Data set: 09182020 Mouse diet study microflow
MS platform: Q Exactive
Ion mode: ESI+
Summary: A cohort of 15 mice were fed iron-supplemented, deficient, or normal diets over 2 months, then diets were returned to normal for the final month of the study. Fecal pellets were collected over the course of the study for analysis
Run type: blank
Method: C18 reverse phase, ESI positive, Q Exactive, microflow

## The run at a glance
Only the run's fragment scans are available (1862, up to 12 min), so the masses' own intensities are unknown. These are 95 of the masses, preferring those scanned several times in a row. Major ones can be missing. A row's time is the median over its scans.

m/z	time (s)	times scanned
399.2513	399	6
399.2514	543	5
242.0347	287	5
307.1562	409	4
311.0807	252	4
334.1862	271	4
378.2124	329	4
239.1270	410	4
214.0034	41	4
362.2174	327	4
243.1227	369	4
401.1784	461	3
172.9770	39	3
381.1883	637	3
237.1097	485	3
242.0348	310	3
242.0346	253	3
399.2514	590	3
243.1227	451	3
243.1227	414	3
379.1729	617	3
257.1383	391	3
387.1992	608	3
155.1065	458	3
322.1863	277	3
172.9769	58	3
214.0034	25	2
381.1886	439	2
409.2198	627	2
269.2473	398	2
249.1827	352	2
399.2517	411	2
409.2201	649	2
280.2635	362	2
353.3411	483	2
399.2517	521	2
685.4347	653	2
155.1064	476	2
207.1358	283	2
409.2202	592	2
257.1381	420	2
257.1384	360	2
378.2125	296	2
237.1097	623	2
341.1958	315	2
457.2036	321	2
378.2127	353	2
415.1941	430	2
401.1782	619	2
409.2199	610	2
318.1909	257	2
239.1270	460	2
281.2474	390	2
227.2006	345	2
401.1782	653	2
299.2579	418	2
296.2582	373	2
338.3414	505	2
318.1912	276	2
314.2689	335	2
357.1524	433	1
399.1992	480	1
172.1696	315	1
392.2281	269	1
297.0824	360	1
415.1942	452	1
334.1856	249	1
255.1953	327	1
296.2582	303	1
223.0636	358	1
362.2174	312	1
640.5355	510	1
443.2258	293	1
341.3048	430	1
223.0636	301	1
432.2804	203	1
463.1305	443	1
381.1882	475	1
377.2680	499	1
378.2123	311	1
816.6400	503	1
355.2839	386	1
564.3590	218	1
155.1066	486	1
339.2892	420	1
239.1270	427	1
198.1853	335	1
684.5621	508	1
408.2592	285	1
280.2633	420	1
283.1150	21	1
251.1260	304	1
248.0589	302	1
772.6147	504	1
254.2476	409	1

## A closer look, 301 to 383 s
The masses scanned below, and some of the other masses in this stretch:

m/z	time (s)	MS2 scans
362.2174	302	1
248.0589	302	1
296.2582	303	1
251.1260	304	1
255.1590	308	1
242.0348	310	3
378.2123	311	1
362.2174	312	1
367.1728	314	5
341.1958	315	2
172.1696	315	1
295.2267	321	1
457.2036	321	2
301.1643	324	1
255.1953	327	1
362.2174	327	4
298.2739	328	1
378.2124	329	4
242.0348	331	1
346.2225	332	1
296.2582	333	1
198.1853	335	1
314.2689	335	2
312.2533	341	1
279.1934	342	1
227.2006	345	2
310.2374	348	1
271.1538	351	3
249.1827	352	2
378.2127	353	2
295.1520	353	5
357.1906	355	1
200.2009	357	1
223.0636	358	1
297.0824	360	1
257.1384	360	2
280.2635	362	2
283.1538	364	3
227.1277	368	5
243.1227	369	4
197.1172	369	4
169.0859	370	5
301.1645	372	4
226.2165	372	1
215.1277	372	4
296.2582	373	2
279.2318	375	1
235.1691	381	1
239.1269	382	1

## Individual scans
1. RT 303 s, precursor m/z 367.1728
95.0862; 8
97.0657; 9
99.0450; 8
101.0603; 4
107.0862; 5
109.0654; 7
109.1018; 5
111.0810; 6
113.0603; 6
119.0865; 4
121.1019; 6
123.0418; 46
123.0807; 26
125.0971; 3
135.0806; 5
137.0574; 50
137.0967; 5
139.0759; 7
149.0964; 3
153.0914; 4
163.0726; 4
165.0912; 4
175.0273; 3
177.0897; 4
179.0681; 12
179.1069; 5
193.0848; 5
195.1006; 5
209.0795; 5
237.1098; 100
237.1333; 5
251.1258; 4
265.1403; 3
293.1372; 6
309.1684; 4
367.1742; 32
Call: Ion formula probably C17H28NaO7+.
Annotated peaks:
- 95.0862 C7H11+
- 97.0657 C6H9O+
- 99.0450 C5H7O2+
- 107.0862 C8H11+
- 109.0654 C7H9O+
- 109.1018 C8H13+
- 111.0810 C7H11O+
- 113.0603 C6H9O2+
- 135.0806 C9H11O+
- 139.0759 C8H11O2+
- 163.0726 C8H12NaO2+
- 165.0912 C10H13O2+
- 179.0681 C8H12NaO3+
- 179.1069 C11H15O2+
- 193.0848 C9H14NaO3+
- 195.1006 C9H16NaO3+
- 209.0795 C9H14NaO4+
- 237.1098 C11H18NaO4+
- 237.1333 C10H21O6+
- 293.1372 C14H22NaO5+ (loss of C3H6O2)
- 367.1742 C17H28NaO7+ (precursor)

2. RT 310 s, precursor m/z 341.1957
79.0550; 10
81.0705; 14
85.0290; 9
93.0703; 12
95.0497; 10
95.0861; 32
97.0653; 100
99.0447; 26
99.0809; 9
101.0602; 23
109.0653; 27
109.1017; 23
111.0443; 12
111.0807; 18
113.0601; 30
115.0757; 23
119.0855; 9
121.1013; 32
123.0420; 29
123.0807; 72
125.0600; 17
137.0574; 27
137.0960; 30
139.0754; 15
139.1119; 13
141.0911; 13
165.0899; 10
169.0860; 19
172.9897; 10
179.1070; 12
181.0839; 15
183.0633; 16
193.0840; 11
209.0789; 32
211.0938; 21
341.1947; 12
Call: Ion formula probably C18H29O6+.
Annotated peaks:
- 79.0550 C6H7+
- 81.0705 C6H9+
- 85.0290 C4H5O2+
- 93.0703 C7H9+
- 95.0497 C6H7O+
- 95.0861 C7H11+
- 97.0653 C6H9O+
- 99.0447 C5H7O2+
- 99.0809 C6H11O+
- 101.0602 C5H9O2+
- 109.0653 C7H9O+
- 109.1017 C8H13+
- 111.0443 C6H7O2+
- 111.0807 C7H11O+
- 113.0601 C6H9O2+
- 115.0757 C6H11O2+
- 119.0855 C9H11+
- 125.0600 C7H9O2+
- 139.0754 C8H11O2+
- 139.1119 C9H15O+
- 141.0911 C8H13O2+
- 169.0860 C9H13O3+
- 179.1070 C11H15O2+
- 341.1947 C18H29O6+ (precursor)

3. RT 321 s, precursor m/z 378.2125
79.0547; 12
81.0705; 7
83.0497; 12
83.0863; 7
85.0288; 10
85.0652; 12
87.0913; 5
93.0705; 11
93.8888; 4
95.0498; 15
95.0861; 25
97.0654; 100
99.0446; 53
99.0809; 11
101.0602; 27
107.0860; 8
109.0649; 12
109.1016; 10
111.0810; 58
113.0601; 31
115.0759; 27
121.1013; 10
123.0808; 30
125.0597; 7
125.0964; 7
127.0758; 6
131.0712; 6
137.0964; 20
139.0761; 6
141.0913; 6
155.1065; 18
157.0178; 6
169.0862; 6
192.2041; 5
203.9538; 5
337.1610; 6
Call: Ion formula C17H32NO8+; adduct and structure open.
Candidates for C17H28O8 [M+NH4]+, with the chance of each:
- C(OCC(COCC1CO1)(COCC1CO1)COCC1CO1)C1CO1 0.25
- something else 0.75
Annotated peaks:
- 79.0547 C6H7+
- 81.0705 C6H9+
- 83.0497 C5H7O+
- 83.0863 C6H11+
- 85.0288 C4H5O2+
- 85.0652 C5H9O+
- 93.0705 C7H9+
- 95.0498 C6H7O+
- 95.0861 C7H11+
- 97.0654 C6H9O+
- 99.0446 C5H7O2+
- 99.0809 C6H11O+
- 101.0602 C5H9O2+
- 107.0860 C8H11+
- 109.0649 C7H9O+
- 109.1016 C8H13+
- 111.0810 C7H11O+
- 113.0601 C6H9O2+
- 115.0759 C6H11O2+
- 125.0597 C7H9O2+
- 125.0964 C8H13O+
- 127.0758 C7H11O2+
- 131.0712 C6H11O3+
- 139.0761 C8H11O2+
- 141.0913 C8H13O2+
- 155.1065 C9H15O2+
- 169.0862 C9H13O3+

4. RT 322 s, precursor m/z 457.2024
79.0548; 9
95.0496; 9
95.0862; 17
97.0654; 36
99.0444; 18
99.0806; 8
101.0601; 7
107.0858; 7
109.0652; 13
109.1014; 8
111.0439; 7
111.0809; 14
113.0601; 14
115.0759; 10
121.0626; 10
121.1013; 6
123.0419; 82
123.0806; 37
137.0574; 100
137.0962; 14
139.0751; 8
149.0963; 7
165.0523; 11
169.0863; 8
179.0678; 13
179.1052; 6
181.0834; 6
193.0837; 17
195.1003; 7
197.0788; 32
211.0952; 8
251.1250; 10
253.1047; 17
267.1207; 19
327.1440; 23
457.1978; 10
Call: Likely formula C20H34O10 ([M+Na]+, ion C20H34NaO10+).
Annotated peaks:
- 79.0548 C6H7+
- 95.0496 C6H7O+
- 95.0862 C7H11+
- 97.0654 C6H9O+
- 99.0444 C5H7O2+
- 99.0806 C6H11O+
- 101.0601 C5H9O2+
- 107.0858 C8H11+
- 109.0652 C7H9O+
- 109.1014 C8H13+
- 111.0439 C6H7O2+
- 111.0809 C7H11O+
- 113.0601 C6H9O2+
- 115.0759 C6H11O2+
- 121.0626 C6H10NaO+
- 139.0751 C8H11O2+
- 149.0963 C10H13O+
- 165.0523 C7H10NaO3+
- 169.0863 C9H13O3+
- 179.0678 C8H12NaO3+
- 179.1052 C9H16NaO2+
- 181.0834 C8H14NaO3+
- 193.0837 C9H14NaO3+
- 195.1003 C9H16NaO3+
- 197.0788 C8H14NaO4+
- 211.0952 C9H16NaO4+
- 253.1047 C11H18NaO5+
- 267.1207 C12H20NaO5+
- 327.1440 C16H23O7+

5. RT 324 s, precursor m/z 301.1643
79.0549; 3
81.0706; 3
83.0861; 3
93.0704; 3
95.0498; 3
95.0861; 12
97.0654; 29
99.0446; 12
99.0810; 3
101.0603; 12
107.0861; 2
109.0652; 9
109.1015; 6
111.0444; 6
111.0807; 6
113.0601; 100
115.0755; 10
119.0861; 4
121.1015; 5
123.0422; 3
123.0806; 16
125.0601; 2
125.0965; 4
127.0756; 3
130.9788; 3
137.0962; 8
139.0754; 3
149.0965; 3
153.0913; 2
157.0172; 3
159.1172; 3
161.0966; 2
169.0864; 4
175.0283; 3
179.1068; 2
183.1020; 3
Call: Ion formula probably C15H25O6+.
Annotated peaks:
- 95.0861 C7H11+
- 97.0654 C6H9O+
- 99.0446 C5H7O2+
- 101.0603 C5H9O2+
- 109.0652 C7H9O+
- 109.1015 C8H13+
- 111.0444 C6H7O2+
- 111.0807 C7H11O+
- 113.0601 C6H9O2+
- 115.0755 C6H11O2+
- 119.0861 C9H11+

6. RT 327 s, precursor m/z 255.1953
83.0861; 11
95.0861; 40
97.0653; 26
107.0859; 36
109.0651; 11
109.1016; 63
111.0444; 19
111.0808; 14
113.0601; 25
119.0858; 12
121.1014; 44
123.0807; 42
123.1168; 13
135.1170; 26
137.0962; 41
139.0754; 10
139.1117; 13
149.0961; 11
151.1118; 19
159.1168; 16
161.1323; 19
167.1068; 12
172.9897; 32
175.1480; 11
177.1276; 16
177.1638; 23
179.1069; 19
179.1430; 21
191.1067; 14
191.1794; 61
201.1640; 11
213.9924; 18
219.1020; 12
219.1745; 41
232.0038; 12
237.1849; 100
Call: Ion formula C15H27O3+; adduct and structure open.
Annotated peaks:
- 83.0861 C6H11+
- 95.0861 C7H11+
- 97.0653 C6H9O+
- 107.0859 C8H11+
- 109.0651 C7H9O+
- 109.1016 C8H13+
- 111.0444 C6H7O2+
- 111.0808 C7H11O+
- 113.0601 C6H9O2+
- 119.0858 C9H11+
- 135.1170 C10H15+
- 139.0754 C8H11O2+
- 139.1117 C9H15O+
- 151.1118 C10H15O+
- 159.1168 C12H15+
- 161.1323 C12H17+
- 167.1068 C10H15O2+ (loss of C5H12O)
- 175.1480 C13H19+
- 177.1276 C12H17O+
- 177.1638 C13H21+ (loss of C2H6O3)
- 179.1430 C12H19O+ (loss of C3H8O2)
- 191.1794 C14H23+ (loss of CH2O2 + H2O)
- 201.1640 C15H21+ (loss of 3 H2O)
- 219.1745 C15H23O+ (loss of 2 H2O)
- 237.1849 C15H25O2+ (loss of H2O)

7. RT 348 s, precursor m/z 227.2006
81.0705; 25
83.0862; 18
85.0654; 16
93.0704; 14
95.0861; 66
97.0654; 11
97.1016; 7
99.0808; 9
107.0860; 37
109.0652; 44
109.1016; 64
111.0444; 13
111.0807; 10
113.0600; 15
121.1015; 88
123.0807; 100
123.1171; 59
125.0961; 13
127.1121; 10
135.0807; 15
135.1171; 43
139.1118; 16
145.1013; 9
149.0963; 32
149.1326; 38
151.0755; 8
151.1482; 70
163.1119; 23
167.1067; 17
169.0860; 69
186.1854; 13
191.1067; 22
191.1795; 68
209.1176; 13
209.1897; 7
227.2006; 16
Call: Ion formula C14H27O2+; adduct and structure open. Class: Fatty Acyls.
Annotated peaks:
- 81.0705 C6H9+
- 83.0862 C6H11+
- 85.0654 C5H9O+
- 93.0704 C7H9+
- 95.0861 C7H11+
- 97.0654 C6H9O+
- 97.1016 C7H13+
- 99.0808 C6H11O+
- 107.0860 C8H11+
- 109.0652 C7H9O+
- 109.1016 C8H13+
- 111.0807 C7H11O+
- 113.0600 C6H9O2+
- 125.0961 C8H13O+
- 127.1121 C8H15O+
- 139.1118 C9H15O+ (loss of C5H12O)
- 149.1326 C11H17+
- 151.1482 C11H19+ (loss of C3H8O2)
- 191.1795 C14H23+ (loss of 2 H2O)
- 227.2006 C14H27O2+ (precursor)

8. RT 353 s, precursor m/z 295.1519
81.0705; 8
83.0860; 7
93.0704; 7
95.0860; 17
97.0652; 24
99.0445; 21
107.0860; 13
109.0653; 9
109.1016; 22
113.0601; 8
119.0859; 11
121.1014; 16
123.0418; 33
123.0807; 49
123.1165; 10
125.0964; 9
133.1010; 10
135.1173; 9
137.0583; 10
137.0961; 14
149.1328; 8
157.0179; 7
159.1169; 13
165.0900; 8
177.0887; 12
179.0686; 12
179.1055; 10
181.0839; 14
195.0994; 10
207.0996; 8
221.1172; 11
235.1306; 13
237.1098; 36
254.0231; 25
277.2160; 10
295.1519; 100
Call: Likely formula C14H24O5 ([M+Na]+, ion C14H24NaO5+).
Annotated peaks:
- 81.0705 C6H9+
- 83.0860 C6H11+
- 93.0704 C7H9+
- 95.0860 C7H11+
- 97.0652 C6H9O+
- 99.0445 C5H7O2+
- 107.0860 C8H11+
- 109.0653 C7H9O+
- 109.1016 C8H13+
- 113.0601 C6H9O2+
- 119.0859 C9H11+
- 125.0964 C8H13O+
- 133.1010 C10H13+
- 135.1173 C10H15+
- 149.1328 C11H17+
- 159.1169 C12H15+
- 165.0900 C8H14NaO2+
- 177.0887 C9H14NaO2+
- 179.0686 C8H12NaO3+
- 179.1055 C9H16NaO2+
- 181.0839 C8H14NaO3+
- 195.0994 C9H16NaO3+
- 207.0996 C10H16NaO3+ (loss of C4H8O2)
- 221.1172 C13H17O3+
- 235.1306 C12H20NaO3+ (loss of C2H4O2)
- 237.1098 C11H18NaO4+ (loss of C3H6O)
- 295.1519 C14H24NaO5+ (precursor)

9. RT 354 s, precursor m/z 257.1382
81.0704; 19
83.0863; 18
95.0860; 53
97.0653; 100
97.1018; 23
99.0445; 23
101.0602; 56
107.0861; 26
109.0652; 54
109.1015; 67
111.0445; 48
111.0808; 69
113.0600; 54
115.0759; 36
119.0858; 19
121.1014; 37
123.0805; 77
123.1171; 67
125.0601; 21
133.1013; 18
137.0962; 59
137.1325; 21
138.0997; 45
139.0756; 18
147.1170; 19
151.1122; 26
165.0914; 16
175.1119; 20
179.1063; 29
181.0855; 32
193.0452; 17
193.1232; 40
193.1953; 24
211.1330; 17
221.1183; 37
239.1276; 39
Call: Likely formula C13H20O5 ([M+H]+, ion C13H21O5+).
Annotated peaks:
- 81.0704 C6H9+
- 83.0863 C6H11+
- 95.0860 C7H11+
- 97.0653 C6H9O+
- 97.1018 C7H13+
- 99.0445 C5H7O2+
- 101.0602 C5H9O2+
- 107.0861 C8H11+
- 109.0652 C7H9O+
- 109.1015 C8H13+
- 111.0445 C6H7O2+
- 111.0808 C7H11O+
- 113.0600 C6H9O2+
- 115.0759 C6H11O2+
- 119.0858 C9H11+
- 125.0601 C7H9O2+
- 133.1013 C10H13+
- 137.1325 C10H17+
- 139.0756 C8H11O2+
- 147.1170 C11H15+
- 151.1122 C10H15O+
- 165.0914 C10H13O2+ (loss of C3H8O3)
- 175.1119 C12H15O+
- 193.1232 C12H17O2+ (loss of CH2O2 + H2O)
- 211.1330 C12H19O3+ (loss of CH2O2)
- 221.1183 C13H17O3+ (loss of 2 H2O)

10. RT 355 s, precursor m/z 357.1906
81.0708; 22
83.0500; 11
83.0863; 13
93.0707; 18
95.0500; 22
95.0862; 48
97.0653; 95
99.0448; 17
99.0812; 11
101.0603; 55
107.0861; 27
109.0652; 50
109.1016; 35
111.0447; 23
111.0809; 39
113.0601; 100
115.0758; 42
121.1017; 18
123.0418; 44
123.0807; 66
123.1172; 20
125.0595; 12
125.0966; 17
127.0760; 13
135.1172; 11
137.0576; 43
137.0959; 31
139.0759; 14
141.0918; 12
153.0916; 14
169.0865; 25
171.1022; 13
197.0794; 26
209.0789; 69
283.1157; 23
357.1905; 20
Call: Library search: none. No formula scored well. Low-mass fragments fit 171.1022 C9H15O3+, 141.0918 C8H13O2+, 135.1172 C10H15+, 127.0760 C7H11O2+, 125.0966 C8H13O+, 115.0758 C6H11O2+, 113.0601 C6H9O2+, 111.0809 C7H11O+, 111.0447 C6H7O2+, 109.1016 C8H13+, 109.0652 C7H9O+, 107.0861 C8H11+, 101.0603 C5H9O2+, 99.0812 C6H11O+, 99.0448 C5H7O2+, 97.0653 C6H9O+, 95.0862 C7H11+, 95.0500 C6H7O+, 93.0707 C7H9+, 83.0863 C6H11+, 83.0500 C5H7O+.

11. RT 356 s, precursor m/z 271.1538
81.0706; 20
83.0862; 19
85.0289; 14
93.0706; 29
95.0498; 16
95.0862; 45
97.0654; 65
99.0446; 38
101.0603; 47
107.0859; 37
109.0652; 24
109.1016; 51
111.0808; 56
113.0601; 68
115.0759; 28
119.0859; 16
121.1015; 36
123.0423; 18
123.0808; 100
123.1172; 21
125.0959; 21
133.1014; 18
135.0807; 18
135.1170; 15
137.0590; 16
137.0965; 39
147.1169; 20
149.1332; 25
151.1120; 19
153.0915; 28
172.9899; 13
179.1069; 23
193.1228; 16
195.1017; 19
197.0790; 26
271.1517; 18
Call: Likely formula C14H22O5 ([M+H]+, ion C14H23O5+).
Annotated peaks:
- 81.0706 C6H9+
- 83.0862 C6H11+
- 85.0289 C4H5O2+
- 93.0706 C7H9+
- 95.0498 C6H7O+
- 95.0862 C7H11+
- 97.0654 C6H9O+
- 99.0446 C5H7O2+
- 101.0603 C5H9O2+
- 107.0859 C8H11+
- 109.0652 C7H9O+
- 109.1016 C8H13+
- 111.0808 C7H11O+
- 113.0601 C6H9O2+
- 115.0759 C6H11O2+
- 119.0859 C9H11+
- 125.0959 C8H13O+
- 133.1014 C10H13+
- 135.0807 C9H11O+
- 135.1170 C10H15+
- 147.1169 C11H15+
- 149.1332 C11H17+
- 151.1120 C10H15O+
- 153.0915 C9H13O2+
- 179.1069 C11H15O2+ (loss of C3H8O3)
- 193.1228 C12H17O2+ (loss of C2H6O3)
- 195.1017 C11H15O3+ (loss of C3H8O2)

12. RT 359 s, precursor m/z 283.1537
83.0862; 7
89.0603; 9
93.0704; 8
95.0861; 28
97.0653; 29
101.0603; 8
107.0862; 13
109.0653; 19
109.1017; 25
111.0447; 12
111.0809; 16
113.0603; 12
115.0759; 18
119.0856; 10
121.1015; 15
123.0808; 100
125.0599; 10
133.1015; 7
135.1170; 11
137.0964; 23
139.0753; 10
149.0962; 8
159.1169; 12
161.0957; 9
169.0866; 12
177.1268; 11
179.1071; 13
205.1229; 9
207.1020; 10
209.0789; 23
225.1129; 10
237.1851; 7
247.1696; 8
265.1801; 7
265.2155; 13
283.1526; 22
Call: Ion formula C15H23O5+; adduct and structure open.
Annotated peaks:
- 83.0862 C6H11+
- 89.0603 C4H9O2+
- 93.0704 C7H9+
- 95.0861 C7H11+
- 97.0653 C6H9O+
- 101.0603 C5H9O2+
- 107.0862 C8H11+
- 109.0653 C7H9O+
- 109.1017 C8H13+
- 111.0447 C6H7O2+
- 111.0809 C7H11O+
- 113.0603 C6H9O2+
- 115.0759 C6H11O2+
- 119.0856 C9H11+
- 125.0599 C7H9O2+
- 133.1015 C10H13+
- 135.1170 C10H15+
- 139.0753 C8H11O2+
- 149.0962 C10H13O+
- 159.1169 C12H15+
- 169.0866 C9H13O3+
- 179.1071 C11H15O2+
- 205.1229 C13H17O2+ (loss of C2H6O3)
- 207.1020 C12H15O3+ (loss of C3H8O2)
- 225.1129 C12H17O4+ (loss of C3H6O)
- 283.1526 C15H23O5+ (precursor)

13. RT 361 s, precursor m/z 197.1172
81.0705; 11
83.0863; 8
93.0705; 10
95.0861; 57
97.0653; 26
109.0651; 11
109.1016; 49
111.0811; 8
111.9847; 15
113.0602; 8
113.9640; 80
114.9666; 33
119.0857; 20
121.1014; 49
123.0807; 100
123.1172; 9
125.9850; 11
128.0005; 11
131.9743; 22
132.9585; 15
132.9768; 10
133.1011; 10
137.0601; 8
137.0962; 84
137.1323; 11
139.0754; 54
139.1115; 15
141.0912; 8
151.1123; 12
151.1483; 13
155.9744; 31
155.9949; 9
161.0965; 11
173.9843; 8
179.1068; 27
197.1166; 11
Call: Ion formula C11H17O3+; adduct and structure open.
Annotated peaks:
- 81.0705 C6H9+
- 83.0863 C6H11+
- 93.0705 C7H9+
- 95.0861 C7H11+
- 97.0653 C6H9O+
- 109.0651 C7H9O+ (loss of C4H8O2)
- 109.1016 C8H13+ (loss of C3H4O3)
- 111.0811 C7H11O+ (loss of C4H6O2)
- 113.0602 C6H9O2+ (loss of C5H8O)
- 119.0857 C9H11+ (loss of C2H6O3)
- 133.1011 C10H13+ (loss of CH2O2 + H2O)
- 139.0754 C8H11O2+ (loss of C3H6O)
- 139.1115 C9H15O+ (loss of C2H2O2)
- 141.0912 C8H13O2+ (loss of C3H4O)
- 151.1123 C10H15O+ (loss of CH2O2)
- 161.0965 C11H13O+ (loss of 2 H2O)
- 179.1068 C11H15O2+ (loss of H2O)
- 197.1166 C11H17O3+ (precursor)

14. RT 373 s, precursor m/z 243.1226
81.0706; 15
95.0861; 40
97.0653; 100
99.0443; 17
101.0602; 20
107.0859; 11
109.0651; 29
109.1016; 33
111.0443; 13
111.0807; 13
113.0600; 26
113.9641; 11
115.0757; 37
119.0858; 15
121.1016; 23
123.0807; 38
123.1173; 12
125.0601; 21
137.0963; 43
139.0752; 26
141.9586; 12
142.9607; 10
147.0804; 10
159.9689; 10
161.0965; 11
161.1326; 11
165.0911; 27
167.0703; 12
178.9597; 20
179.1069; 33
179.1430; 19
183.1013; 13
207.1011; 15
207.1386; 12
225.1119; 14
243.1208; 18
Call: Ion formula C12H19O5+; adduct and structure open.
Annotated peaks:
- 81.0706 C6H9+
- 95.0861 C7H11+
- 97.0653 C6H9O+
- 99.0443 C5H7O2+
- 101.0602 C5H9O2+
- 107.0859 C8H11+
- 109.0651 C7H9O+
- 109.1016 C8H13+
- 111.0443 C6H7O2+
- 111.0807 C7H11O+
- 113.0600 C6H9O2+
- 115.0757 C6H11O2+
- 119.0858 C9H11+
- 125.0601 C7H9O2+
- 139.0752 C8H11O2+
- 147.0804 C10H11O+
- 161.0965 C11H13O+
- 165.0911 C10H13O2+ (loss of C2H6O3)
- 167.0703 C9H11O3+ (loss of C3H8O2)
- 179.1069 C11H15O2+ (loss of CH2O2 + H2O)
- 183.1013 C10H15O3+ (loss of C2H4O2)
- 243.1208 C12H19O5+ (precursor)

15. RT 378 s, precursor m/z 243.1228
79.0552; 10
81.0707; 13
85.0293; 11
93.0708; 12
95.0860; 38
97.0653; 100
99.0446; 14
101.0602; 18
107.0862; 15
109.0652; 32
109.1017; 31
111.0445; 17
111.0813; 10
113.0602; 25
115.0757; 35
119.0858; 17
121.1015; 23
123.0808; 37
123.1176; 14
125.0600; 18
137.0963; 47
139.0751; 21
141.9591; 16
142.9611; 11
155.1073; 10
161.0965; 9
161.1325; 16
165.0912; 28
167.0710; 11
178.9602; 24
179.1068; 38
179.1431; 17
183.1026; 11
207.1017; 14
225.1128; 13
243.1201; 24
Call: Ion formula C12H19O5+; adduct and structure open.
Annotated peaks:
- 79.0552 C6H7+
- 81.0707 C6H9+
- 85.0293 C4H5O2+
- 93.0708 C7H9+
- 95.0860 C7H11+
- 97.0653 C6H9O+
- 99.0446 C5H7O2+
- 101.0602 C5H9O2+
- 107.0862 C8H11+
- 109.0652 C7H9O+
- 109.1017 C8H13+
- 111.0445 C6H7O2+
- 111.0813 C7H11O+
- 113.0602 C6H9O2+
- 115.0757 C6H11O2+
- 119.0858 C9H11+
- 125.0600 C7H9O2+
- 139.0751 C8H11O2+
- 155.1073 C9H15O2+ (loss of C3H4O3)
- 161.0965 C11H13O+
- 165.0912 C10H13O2+ (loss of C2H6O3)
- 167.0710 C9H11O3+ (loss of C3H8O2)
- 179.1068 C11H15O2+ (loss of CH2O2 + H2O)
- 183.1026 C10H15O3+ (loss of C2H4O2)
- 207.1017 C12H15O3+ (loss of 2 H2O)
- 225.1128 C12H17O4+ (loss of H2O)

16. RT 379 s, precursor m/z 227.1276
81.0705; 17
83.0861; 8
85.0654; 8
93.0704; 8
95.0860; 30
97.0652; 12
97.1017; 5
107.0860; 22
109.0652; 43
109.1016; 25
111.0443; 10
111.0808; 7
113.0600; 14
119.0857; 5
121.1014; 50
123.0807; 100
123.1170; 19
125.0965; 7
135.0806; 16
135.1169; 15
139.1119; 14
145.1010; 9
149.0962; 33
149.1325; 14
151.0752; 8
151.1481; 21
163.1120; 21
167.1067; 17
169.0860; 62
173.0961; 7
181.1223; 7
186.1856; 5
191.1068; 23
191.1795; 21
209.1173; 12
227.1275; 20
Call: Likely formula C12H18O4 ([M+H]+, ion C12H19O4+).
Annotated peaks:
- 81.0705 C6H9+
- 83.0861 C6H11+
- 85.0654 C5H9O+
- 93.0704 C7H9+
- 95.0860 C7H11+
- 97.0652 C6H9O+
- 97.1017 C7H13+
- 107.0860 C8H11+
- 109.0652 C7H9O+
- 109.1016 C8H13+
- 111.0443 C6H7O2+
- 111.0808 C7H11O+
- 113.0600 C6H9O2+
- 119.0857 C9H11+
- 125.0965 C8H13O+
- 135.0806 C9H11O+ (loss of C3H8O3)
- 135.1169 C10H15+ (loss of C2H4O4)
- 139.1119 C9H15O+ (loss of C3H4O3)
- 145.1010 C11H13+
- 149.0962 C10H13O+ (loss of C2H6O3)
- 149.1325 C11H17+ (loss of CH2O4)
- 151.0752 C9H11O2+ (loss of C3H8O2)
- 163.1120 C11H15O+ (loss of CH2O2 + H2O)
- 167.1067 C10H15O2+ (loss of C2H4O2)
- 169.0860 C9H13O3+ (loss of C3H6O)
- 173.0961 C12H13O+ (loss of 3 H2O)
- 181.1223 C11H17O2+ (loss of CH2O2)
- 191.1068 C12H15O2+ (loss of 2 H2O)
- 209.1173 C12H17O3+ (loss of H2O)
- 227.1275 C12H19O4+ (precursor)

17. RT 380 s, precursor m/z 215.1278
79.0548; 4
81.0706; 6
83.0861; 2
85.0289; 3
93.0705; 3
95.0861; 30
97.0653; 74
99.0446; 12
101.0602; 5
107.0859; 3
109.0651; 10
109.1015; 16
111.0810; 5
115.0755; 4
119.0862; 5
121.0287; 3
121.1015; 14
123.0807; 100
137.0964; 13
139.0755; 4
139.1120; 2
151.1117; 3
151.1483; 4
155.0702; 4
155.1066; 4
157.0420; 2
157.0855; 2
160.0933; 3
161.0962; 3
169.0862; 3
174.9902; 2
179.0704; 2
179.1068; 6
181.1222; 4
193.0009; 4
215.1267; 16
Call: Likely formula C11H18O4 ([M+H]+, ion C11H19O4+).
Annotated peaks:
- 79.0548 C6H7+
- 81.0706 C6H9+
- 95.0861 C7H11+
- 97.0653 C6H9O+
- 99.0446 C5H7O2+
- 101.0602 C5H9O2+
- 109.0651 C7H9O+
- 109.1015 C8H13+
- 111.0810 C7H11O+
- 115.0755 C6H11O2+
- 119.0862 C9H11+
- 179.1068 C11H15O2+ (loss of 2 H2O)
- 215.1267 C11H19O4+ (precursor)

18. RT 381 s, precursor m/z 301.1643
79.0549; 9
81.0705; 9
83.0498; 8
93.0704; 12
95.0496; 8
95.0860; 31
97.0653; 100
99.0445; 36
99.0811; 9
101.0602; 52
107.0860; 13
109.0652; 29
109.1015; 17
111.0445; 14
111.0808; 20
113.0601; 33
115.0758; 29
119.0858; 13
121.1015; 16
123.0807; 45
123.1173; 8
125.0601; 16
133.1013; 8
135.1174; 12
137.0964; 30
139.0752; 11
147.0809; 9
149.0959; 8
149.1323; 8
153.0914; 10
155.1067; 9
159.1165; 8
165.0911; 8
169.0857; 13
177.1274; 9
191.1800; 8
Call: Ion formula C15H25O6+; adduct and structure open.
Annotated peaks:
- 79.0549 C6H7+
- 81.0705 C6H9+
- 83.0498 C5H7O+
- 93.0704 C7H9+
- 95.0496 C6H7O+
- 95.0860 C7H11+
- 97.0653 C6H9O+
- 99.0445 C5H7O2+
- 99.0811 C6H11O+
- 101.0602 C5H9O2+
- 107.0860 C8H11+
- 109.0652 C7H9O+
- 109.1015 C8H13+
- 111.0445 C6H7O2+
- 111.0808 C7H11O+
- 113.0601 C6H9O2+
- 115.0758 C6H11O2+
- 119.0858 C9H11+
- 125.0601 C7H9O2+
- 133.1013 C10H13+
- 135.1174 C10H15+
- 139.0752 C8H11O2+
- 147.0809 C10H11O+
- 149.0959 C10H13O+
- 149.1323 C11H17+
- 153.0914 C9H13O2+
- 155.1067 C9H15O2+
- 159.1165 C12H15+
- 165.0911 C10H13O2+
- 169.0857 C9H13O3+
- 177.1274 C12H17O+

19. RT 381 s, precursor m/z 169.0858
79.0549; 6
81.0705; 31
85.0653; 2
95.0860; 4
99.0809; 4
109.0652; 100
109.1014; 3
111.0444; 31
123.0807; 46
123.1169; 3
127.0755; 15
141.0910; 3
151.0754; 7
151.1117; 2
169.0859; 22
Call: Ion formula C9H13O3+; adduct and structure open.
Annotated peaks:
- 79.0549 C6H7+ (loss of C3H6O3)
- 81.0705 C6H9+ (loss of C3H4O3)
- 95.0860 C7H11+ (loss of C2H2O3)
- 99.0809 C6H11O+ (loss of C3H2O2)
- 109.0652 C7H9O+ (loss of C2H4O2)
- 111.0444 C6H7O2+ (loss of C3H6O)
- 127.0755 C7H11O2+ (loss of C2H2O)
- 151.0754 C9H11O2+ (loss of H2O)
- 169.0859 C9H13O3+ (precursor)

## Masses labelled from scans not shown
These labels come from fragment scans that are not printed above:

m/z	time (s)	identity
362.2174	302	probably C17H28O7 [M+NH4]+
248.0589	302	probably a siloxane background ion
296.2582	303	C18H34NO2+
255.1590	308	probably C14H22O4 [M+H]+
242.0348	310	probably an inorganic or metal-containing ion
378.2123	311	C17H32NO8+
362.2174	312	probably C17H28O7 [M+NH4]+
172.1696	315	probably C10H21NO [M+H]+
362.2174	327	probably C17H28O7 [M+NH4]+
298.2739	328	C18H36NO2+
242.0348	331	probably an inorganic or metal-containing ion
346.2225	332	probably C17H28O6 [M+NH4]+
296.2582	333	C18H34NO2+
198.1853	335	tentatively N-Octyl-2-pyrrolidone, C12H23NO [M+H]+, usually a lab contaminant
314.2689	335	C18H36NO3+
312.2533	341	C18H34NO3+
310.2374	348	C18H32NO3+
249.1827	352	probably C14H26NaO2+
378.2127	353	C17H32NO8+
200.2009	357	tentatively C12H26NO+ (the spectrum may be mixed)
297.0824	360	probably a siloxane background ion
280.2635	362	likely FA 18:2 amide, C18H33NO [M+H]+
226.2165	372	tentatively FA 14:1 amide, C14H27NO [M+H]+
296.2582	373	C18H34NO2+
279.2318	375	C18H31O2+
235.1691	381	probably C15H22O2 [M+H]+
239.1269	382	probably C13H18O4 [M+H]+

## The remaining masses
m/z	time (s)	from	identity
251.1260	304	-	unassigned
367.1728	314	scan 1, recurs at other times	tentatively C17H28NaO7+ (perhaps background, or a peak's tail)
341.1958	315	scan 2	tentatively C18H29O6+
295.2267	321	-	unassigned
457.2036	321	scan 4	probably C20H34O10 [M+Na]+
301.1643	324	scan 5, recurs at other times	tentatively C15H25O6+ (perhaps background, or a peak's tail)
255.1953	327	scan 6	C15H27O3+
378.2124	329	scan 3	C17H32NO8+
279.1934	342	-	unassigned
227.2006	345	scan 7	C14H27O2+
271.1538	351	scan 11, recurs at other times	probably C14H22O5 [M+H]+ (perhaps background, or a peak's tail)
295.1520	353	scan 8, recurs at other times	probably C14H24O5 [M+Na]+ (perhaps background, or a peak's tail)
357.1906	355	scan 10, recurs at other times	unassigned (perhaps background, or a peak's tail)
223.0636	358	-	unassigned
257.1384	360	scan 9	probably C13H20O5 [M+H]+
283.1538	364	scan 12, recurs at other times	C15H23O5+ (perhaps background, or a peak's tail)
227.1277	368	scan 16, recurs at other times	probably C12H18O4 [M+H]+ (perhaps background, or a peak's tail)
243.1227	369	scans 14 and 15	C12H19O5+
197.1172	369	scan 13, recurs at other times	C11H17O3+ (perhaps background, or a peak's tail)
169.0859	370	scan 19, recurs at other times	C9H13O3+ (perhaps background, or a peak's tail)
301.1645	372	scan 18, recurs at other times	C15H25O6+ (perhaps background, or a peak's tail)
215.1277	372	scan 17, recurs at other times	probably C11H18O4 [M+H]+ (perhaps background, or a peak's tail)